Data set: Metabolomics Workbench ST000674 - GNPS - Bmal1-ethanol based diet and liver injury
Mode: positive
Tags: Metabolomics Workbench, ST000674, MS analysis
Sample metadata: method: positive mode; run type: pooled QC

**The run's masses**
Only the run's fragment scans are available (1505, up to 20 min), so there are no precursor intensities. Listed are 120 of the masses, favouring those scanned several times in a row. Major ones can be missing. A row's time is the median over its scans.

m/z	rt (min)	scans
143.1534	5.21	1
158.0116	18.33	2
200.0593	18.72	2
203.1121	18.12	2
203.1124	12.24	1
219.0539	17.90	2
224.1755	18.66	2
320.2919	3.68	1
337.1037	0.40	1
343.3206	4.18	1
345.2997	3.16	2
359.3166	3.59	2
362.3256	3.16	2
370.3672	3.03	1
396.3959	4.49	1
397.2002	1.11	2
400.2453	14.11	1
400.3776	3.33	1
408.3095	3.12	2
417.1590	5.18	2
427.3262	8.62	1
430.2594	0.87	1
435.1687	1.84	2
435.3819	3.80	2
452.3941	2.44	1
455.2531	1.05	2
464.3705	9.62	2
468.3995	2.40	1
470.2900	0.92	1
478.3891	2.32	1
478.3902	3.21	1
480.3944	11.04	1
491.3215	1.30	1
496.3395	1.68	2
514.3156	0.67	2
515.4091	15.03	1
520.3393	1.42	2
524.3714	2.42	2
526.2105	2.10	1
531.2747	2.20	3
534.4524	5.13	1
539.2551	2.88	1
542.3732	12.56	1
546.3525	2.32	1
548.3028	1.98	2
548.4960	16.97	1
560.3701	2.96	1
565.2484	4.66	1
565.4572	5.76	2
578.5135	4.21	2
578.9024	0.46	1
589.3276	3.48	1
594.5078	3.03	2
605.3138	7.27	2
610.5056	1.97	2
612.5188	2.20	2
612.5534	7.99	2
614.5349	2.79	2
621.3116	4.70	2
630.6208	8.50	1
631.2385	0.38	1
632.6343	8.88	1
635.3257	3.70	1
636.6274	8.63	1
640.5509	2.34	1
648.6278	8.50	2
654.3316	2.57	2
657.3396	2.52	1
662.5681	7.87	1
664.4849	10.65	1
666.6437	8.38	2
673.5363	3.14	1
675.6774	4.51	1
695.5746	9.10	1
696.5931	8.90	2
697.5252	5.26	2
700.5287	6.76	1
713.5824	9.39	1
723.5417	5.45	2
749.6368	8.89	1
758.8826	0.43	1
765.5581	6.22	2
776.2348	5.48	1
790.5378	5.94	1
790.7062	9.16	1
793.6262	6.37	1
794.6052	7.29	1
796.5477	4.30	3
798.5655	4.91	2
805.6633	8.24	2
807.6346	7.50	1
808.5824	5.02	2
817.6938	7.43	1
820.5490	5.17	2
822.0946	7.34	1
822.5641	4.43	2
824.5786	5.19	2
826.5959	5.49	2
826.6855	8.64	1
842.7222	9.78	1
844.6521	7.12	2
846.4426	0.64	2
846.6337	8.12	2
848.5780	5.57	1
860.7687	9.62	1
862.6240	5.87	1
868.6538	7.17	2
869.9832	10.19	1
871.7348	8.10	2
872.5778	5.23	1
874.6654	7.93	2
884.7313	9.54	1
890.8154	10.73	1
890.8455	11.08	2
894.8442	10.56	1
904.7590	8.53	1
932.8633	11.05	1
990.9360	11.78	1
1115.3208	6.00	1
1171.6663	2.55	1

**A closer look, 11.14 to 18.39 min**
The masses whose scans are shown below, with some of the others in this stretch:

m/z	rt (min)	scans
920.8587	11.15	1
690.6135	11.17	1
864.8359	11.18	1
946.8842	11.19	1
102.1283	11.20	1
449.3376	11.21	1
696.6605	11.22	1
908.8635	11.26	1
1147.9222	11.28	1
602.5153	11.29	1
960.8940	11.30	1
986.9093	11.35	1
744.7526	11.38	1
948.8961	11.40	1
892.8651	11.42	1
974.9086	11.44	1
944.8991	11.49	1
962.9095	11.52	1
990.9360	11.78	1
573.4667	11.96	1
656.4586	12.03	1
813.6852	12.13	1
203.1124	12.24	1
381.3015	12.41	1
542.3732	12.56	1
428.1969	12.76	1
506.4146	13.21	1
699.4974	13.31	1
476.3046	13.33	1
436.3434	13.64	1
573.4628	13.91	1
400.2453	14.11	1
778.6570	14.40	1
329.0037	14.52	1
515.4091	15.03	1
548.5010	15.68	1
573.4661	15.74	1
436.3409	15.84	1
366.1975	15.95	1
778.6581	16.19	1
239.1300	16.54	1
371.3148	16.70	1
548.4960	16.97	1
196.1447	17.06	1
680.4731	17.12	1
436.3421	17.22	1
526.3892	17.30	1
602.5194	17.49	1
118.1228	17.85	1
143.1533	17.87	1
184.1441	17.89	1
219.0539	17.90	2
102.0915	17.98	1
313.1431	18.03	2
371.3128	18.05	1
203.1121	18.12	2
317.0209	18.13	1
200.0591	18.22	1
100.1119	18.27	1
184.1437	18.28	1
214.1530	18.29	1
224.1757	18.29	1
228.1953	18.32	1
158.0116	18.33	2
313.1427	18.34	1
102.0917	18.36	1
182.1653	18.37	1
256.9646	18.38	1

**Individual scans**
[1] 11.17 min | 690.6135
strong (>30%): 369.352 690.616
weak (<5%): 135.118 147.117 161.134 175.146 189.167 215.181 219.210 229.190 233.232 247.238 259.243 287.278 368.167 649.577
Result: Tentative composition C47H80NO2+. (p = 0.83).
Peak assignments: 369.352 C27H45+ | 690.616 C47H80NO2+ precursor

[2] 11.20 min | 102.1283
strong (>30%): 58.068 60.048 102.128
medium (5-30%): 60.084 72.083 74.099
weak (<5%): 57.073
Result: Tentative composition C6H16N+. Some main peaks are unassigned, so the spectrum may be mixed.

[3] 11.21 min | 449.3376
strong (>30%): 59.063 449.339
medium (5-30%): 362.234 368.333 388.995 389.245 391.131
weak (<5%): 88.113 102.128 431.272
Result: Fragments with one fitting formula: 102.128 C6H16N+, 88.113 C5H14N+.

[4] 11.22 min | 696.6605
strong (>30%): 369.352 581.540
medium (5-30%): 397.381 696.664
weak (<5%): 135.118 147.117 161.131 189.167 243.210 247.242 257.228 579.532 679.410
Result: Tentatively the lipid CE 20:1 (C47H82O2, [M+NH4]+). (p = 0.93).
Peak assignments: 369.352 C27H45+ | 696.664 C47H86NO2+ precursor

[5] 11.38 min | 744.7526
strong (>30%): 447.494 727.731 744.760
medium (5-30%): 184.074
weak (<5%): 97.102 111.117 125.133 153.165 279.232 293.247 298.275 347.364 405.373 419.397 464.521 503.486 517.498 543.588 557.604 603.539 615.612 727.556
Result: C50H98NO2+; most likely C50H94O2 as [M+NH4]+. No structure assigned. (p = 0.81).
Peak assignments: 279.232 C18H31O2+ | 298.275 C18H36NO2+ | 447.494 C32H63+ | 464.521 C32H66N+ | 543.588 C39H75+ | 615.612 C42H79O2+ | 727.731 C50H95O2+ | 744.760 C50H98NO2+ precursor
Ranked candidates for C50H94O2 [M+NH4]+: dotriacontyl (9Z,12Z,15Z)-octadeca-9,12,15-trienoate, CCC=CCC=CCC=CCCCCCCCC(=O)OCCCCCCCCCCCCCCCCCCCCCCCCCCCCCCCC, p=0.28 | CCC=CCC=CCC=CCCCCCCCC(=O)OCCCCCCCCCCCCCCCCCCCCCCCCCCCCC(C)CC, p=0.08 | CCC=CCC=CCC=CCCCCCCCC(=O)OCCCCCCCCCCCCCCCCCCCCCCCCCCCCCC(C)C, p=0.07 | something else, p=0.57

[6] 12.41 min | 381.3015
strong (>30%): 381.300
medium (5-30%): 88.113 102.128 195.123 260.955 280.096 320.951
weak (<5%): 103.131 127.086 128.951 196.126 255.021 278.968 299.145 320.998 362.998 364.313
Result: Fragments with one fitting formula: 102.128 C6H16N+, 88.113 C5H14N+.

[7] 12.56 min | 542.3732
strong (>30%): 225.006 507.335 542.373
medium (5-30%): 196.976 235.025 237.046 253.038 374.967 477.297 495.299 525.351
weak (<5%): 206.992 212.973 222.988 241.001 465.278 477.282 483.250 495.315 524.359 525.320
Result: Losses from the precursor: H2O + NH3 to 507.335. Candidate ion formulas, none certain: C26H58NO6P2+, score 0.65. Top candidate: [M+H]+ of C26H57NO6P2. If C26H58NO6P2+: peaks explained: 507.335 C26H53O5P2+, 253.038 C8H15O5P2+, 196.976 C4H7O5P2+.

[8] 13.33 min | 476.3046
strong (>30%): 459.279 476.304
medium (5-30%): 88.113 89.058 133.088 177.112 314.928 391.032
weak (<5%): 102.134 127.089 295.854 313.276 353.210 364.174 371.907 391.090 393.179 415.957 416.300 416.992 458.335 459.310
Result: Losses from the precursor: NH3 to 459.279. Fragments with one fitting formula: 88.113 C5H14N+. Candidate ion formulas, none certain: C24H46NO6S+, score 0.27.

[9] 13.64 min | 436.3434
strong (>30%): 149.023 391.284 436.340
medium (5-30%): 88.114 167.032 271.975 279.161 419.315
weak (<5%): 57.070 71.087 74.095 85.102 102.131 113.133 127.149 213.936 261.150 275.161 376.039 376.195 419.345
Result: C26H46NO4+; most likely C26H42O4 as [M+NH4]+. No structure assigned. (p = 0.92).
Peak assignments: 71.087 C5H11+ | 149.023 C8H5O3+ | 279.161 C16H23O4+ | 391.284 C24H39O4+ | 419.315 C26H43O4+ | 436.340 C26H46NO4+ precursor

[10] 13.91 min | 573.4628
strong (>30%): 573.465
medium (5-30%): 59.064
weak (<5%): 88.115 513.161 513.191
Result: Tentative composition C38H62NaO2+. This scan alone may not settle the call.

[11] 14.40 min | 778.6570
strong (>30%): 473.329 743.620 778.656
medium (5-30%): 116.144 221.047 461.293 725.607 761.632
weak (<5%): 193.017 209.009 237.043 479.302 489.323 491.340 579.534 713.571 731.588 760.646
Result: Losses from the precursor: NH3 to 761.632, H2O + NH3 to 743.620. Fragments with one fitting formula: 116.144 C7H18N+.

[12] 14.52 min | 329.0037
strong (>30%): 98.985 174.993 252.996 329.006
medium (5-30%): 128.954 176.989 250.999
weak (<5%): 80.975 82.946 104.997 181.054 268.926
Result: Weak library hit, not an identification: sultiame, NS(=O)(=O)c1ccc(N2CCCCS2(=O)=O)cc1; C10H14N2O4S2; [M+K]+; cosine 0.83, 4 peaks.

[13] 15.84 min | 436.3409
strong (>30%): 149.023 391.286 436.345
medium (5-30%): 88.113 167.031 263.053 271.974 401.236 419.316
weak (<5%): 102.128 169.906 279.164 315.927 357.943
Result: The ion is C26H46NO4+. (p = 1.00).
Peak assignments: 149.023 C8H5O3+ | 391.286 C24H39O4+ | 419.316 C26H43O4+ | 436.345 C26H46NO4+ precursor

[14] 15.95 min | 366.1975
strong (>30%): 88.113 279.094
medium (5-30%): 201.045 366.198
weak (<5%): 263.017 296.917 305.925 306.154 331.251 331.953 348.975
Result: Fragments with one fitting formula: 88.113 C5H14N+. Candidate ion formulas, none certain: C25H24N3+, score 0.16.

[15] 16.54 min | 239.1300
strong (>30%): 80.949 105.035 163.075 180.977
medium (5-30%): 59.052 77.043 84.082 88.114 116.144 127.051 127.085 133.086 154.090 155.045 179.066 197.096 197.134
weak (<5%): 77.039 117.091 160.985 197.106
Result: Fragments with one fitting formula: 84.082 C5H10N+.

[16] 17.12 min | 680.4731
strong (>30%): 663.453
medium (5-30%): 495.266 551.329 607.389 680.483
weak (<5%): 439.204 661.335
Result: Candidate ion formulas, none certain: C35H72NO7P2+, score 0.09.

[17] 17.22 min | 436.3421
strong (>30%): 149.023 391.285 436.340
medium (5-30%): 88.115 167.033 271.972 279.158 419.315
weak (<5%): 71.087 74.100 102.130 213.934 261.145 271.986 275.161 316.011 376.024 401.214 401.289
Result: C26H46NO4+; most likely C26H42O4 as [M+NH4]+. No structure assigned. (p = 0.92).
Peak assignments: 149.023 C8H5O3+ | 167.033 C8H7O4+ | 279.158 C16H23O4+ | 391.285 C24H39O4+ | 419.315 C26H43O4+ | 436.340 C26H46NO4+ precursor

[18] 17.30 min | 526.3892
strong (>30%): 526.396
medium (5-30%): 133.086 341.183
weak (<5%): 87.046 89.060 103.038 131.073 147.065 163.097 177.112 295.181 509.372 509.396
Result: Fragments with one fitting formula: 103.038 C4H7O3+, 89.060 C4H9O2+.

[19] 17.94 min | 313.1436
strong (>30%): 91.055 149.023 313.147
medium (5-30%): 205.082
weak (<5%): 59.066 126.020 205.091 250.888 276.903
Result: [M+H]+ of C19H20O4; probably Benzyl butyl phthalate, CCCCOC(=O)c1ccccc1C(=O)OCc1ccccc1 or a near isomer. (p = 0.81). Likely class: Benzene and substituted derivatives.
Peak assignments: 91.055 C7H7+ | 149.023 C8H5O3+ | 313.147 C19H21O4+ precursor
Ranked candidates for C19H20O4 [M+H]+: Benzyl butyl phthalate, CCCCOC(=O)c1ccccc1C(=O)OCc1ccccc1, p=0.45 | something else, p=0.55

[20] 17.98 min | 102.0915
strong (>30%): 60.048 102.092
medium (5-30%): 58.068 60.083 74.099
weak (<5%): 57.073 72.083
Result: Tentative composition C5H12NO+.

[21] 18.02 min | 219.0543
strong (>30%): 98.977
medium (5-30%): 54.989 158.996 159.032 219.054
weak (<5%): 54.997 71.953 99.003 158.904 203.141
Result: Reads as metal adduct ion. (p = 0.60)

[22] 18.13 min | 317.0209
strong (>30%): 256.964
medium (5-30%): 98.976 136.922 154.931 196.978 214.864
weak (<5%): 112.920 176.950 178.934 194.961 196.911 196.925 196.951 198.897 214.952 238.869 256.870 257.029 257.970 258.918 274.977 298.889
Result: Reads as inorganic or metal-containing ion. (p = 0.80)

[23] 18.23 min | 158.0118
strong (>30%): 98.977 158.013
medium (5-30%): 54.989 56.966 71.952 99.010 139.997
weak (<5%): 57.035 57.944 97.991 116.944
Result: Reads as inorganic or metal-containing ion. (p = 0.80)

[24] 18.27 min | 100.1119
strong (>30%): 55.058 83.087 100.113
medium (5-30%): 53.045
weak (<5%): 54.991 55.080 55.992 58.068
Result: The ion is C6H14N+. This scan alone may not settle the call.

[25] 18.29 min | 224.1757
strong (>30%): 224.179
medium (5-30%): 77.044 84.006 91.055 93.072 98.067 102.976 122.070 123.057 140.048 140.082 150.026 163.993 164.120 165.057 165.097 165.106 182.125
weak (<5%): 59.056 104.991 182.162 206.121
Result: Fragments with one fitting formula: 91.055 C7H7+.

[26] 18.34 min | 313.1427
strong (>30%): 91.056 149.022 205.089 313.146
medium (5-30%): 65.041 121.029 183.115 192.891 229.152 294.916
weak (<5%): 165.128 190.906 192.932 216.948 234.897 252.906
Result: The ion is C19H21O4+. This scan alone may not settle the call.

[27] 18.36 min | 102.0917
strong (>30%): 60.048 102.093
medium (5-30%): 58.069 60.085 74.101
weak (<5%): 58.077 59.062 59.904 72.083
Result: Tentative composition C5H12NO+.

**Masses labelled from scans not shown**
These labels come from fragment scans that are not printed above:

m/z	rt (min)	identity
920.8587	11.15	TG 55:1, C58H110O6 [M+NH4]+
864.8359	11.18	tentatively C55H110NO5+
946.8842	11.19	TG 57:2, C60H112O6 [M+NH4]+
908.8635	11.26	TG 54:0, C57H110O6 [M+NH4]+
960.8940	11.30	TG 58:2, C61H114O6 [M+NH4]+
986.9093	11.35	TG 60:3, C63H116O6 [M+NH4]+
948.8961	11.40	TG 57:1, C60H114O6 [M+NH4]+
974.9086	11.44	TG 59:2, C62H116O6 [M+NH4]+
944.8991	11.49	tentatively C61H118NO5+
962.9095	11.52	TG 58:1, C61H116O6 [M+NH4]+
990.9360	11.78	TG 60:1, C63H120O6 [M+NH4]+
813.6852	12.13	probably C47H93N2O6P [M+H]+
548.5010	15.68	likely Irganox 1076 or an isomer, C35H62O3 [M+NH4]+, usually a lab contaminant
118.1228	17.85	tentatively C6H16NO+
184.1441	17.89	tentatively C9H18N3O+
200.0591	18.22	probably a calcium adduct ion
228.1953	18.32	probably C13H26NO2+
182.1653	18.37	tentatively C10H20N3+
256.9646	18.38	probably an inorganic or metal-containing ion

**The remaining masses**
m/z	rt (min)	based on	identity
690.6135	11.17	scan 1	tentatively C47H80NO2+
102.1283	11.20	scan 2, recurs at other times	tentatively C6H16N+ (the spectrum may be mixed) (perhaps background, or a peak's tail)
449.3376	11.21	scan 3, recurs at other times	no label (perhaps background, or a peak's tail)
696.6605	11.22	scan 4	tentatively CE 20:1, C47H82O2 [M+NH4]+
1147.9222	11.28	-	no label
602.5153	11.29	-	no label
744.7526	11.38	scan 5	probably C50H94O2 [M+NH4]+
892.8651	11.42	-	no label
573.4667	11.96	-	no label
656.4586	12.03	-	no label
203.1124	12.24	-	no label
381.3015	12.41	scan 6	no label
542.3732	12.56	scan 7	no label
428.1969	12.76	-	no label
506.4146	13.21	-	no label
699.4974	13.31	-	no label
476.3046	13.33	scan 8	no label
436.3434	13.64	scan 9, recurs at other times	probably C26H42O4 [M+NH4]+ (perhaps background, or a peak's tail)
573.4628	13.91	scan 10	tentatively C38H62NaO2+
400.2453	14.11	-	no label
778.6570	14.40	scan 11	no label
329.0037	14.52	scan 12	no label
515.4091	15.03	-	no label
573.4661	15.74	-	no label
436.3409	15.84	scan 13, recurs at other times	C26H46NO4+ (perhaps background, or a peak's tail)
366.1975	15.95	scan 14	no label
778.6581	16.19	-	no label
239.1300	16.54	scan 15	no label
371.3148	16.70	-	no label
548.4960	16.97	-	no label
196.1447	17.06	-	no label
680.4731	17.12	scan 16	no label
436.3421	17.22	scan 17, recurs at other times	probably C26H42O4 [M+NH4]+ (perhaps background, or a peak's tail)
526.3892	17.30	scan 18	no label
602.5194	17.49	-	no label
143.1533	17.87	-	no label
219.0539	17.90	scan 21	probably a metal adduct ion
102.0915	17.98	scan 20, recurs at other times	tentatively C5H12NO+ (perhaps background, or a peak's tail)
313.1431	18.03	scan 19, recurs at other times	likely Benzyl butyl phthalate or an isomer, C19H20O4 [M+H]+, usually a lab contaminant (perhaps background, or a peak's tail)
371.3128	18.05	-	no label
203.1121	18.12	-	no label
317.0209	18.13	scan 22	probably an inorganic or metal-containing ion
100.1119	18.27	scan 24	probably C6H14N+
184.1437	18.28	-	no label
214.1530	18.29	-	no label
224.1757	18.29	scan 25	no label
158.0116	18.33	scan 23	probably an inorganic or metal-containing ion
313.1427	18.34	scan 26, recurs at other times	probably C19H21O4+ (perhaps background, or a peak's tail)
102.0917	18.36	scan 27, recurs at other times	tentatively C5H12NO+ (perhaps background, or a peak's tail)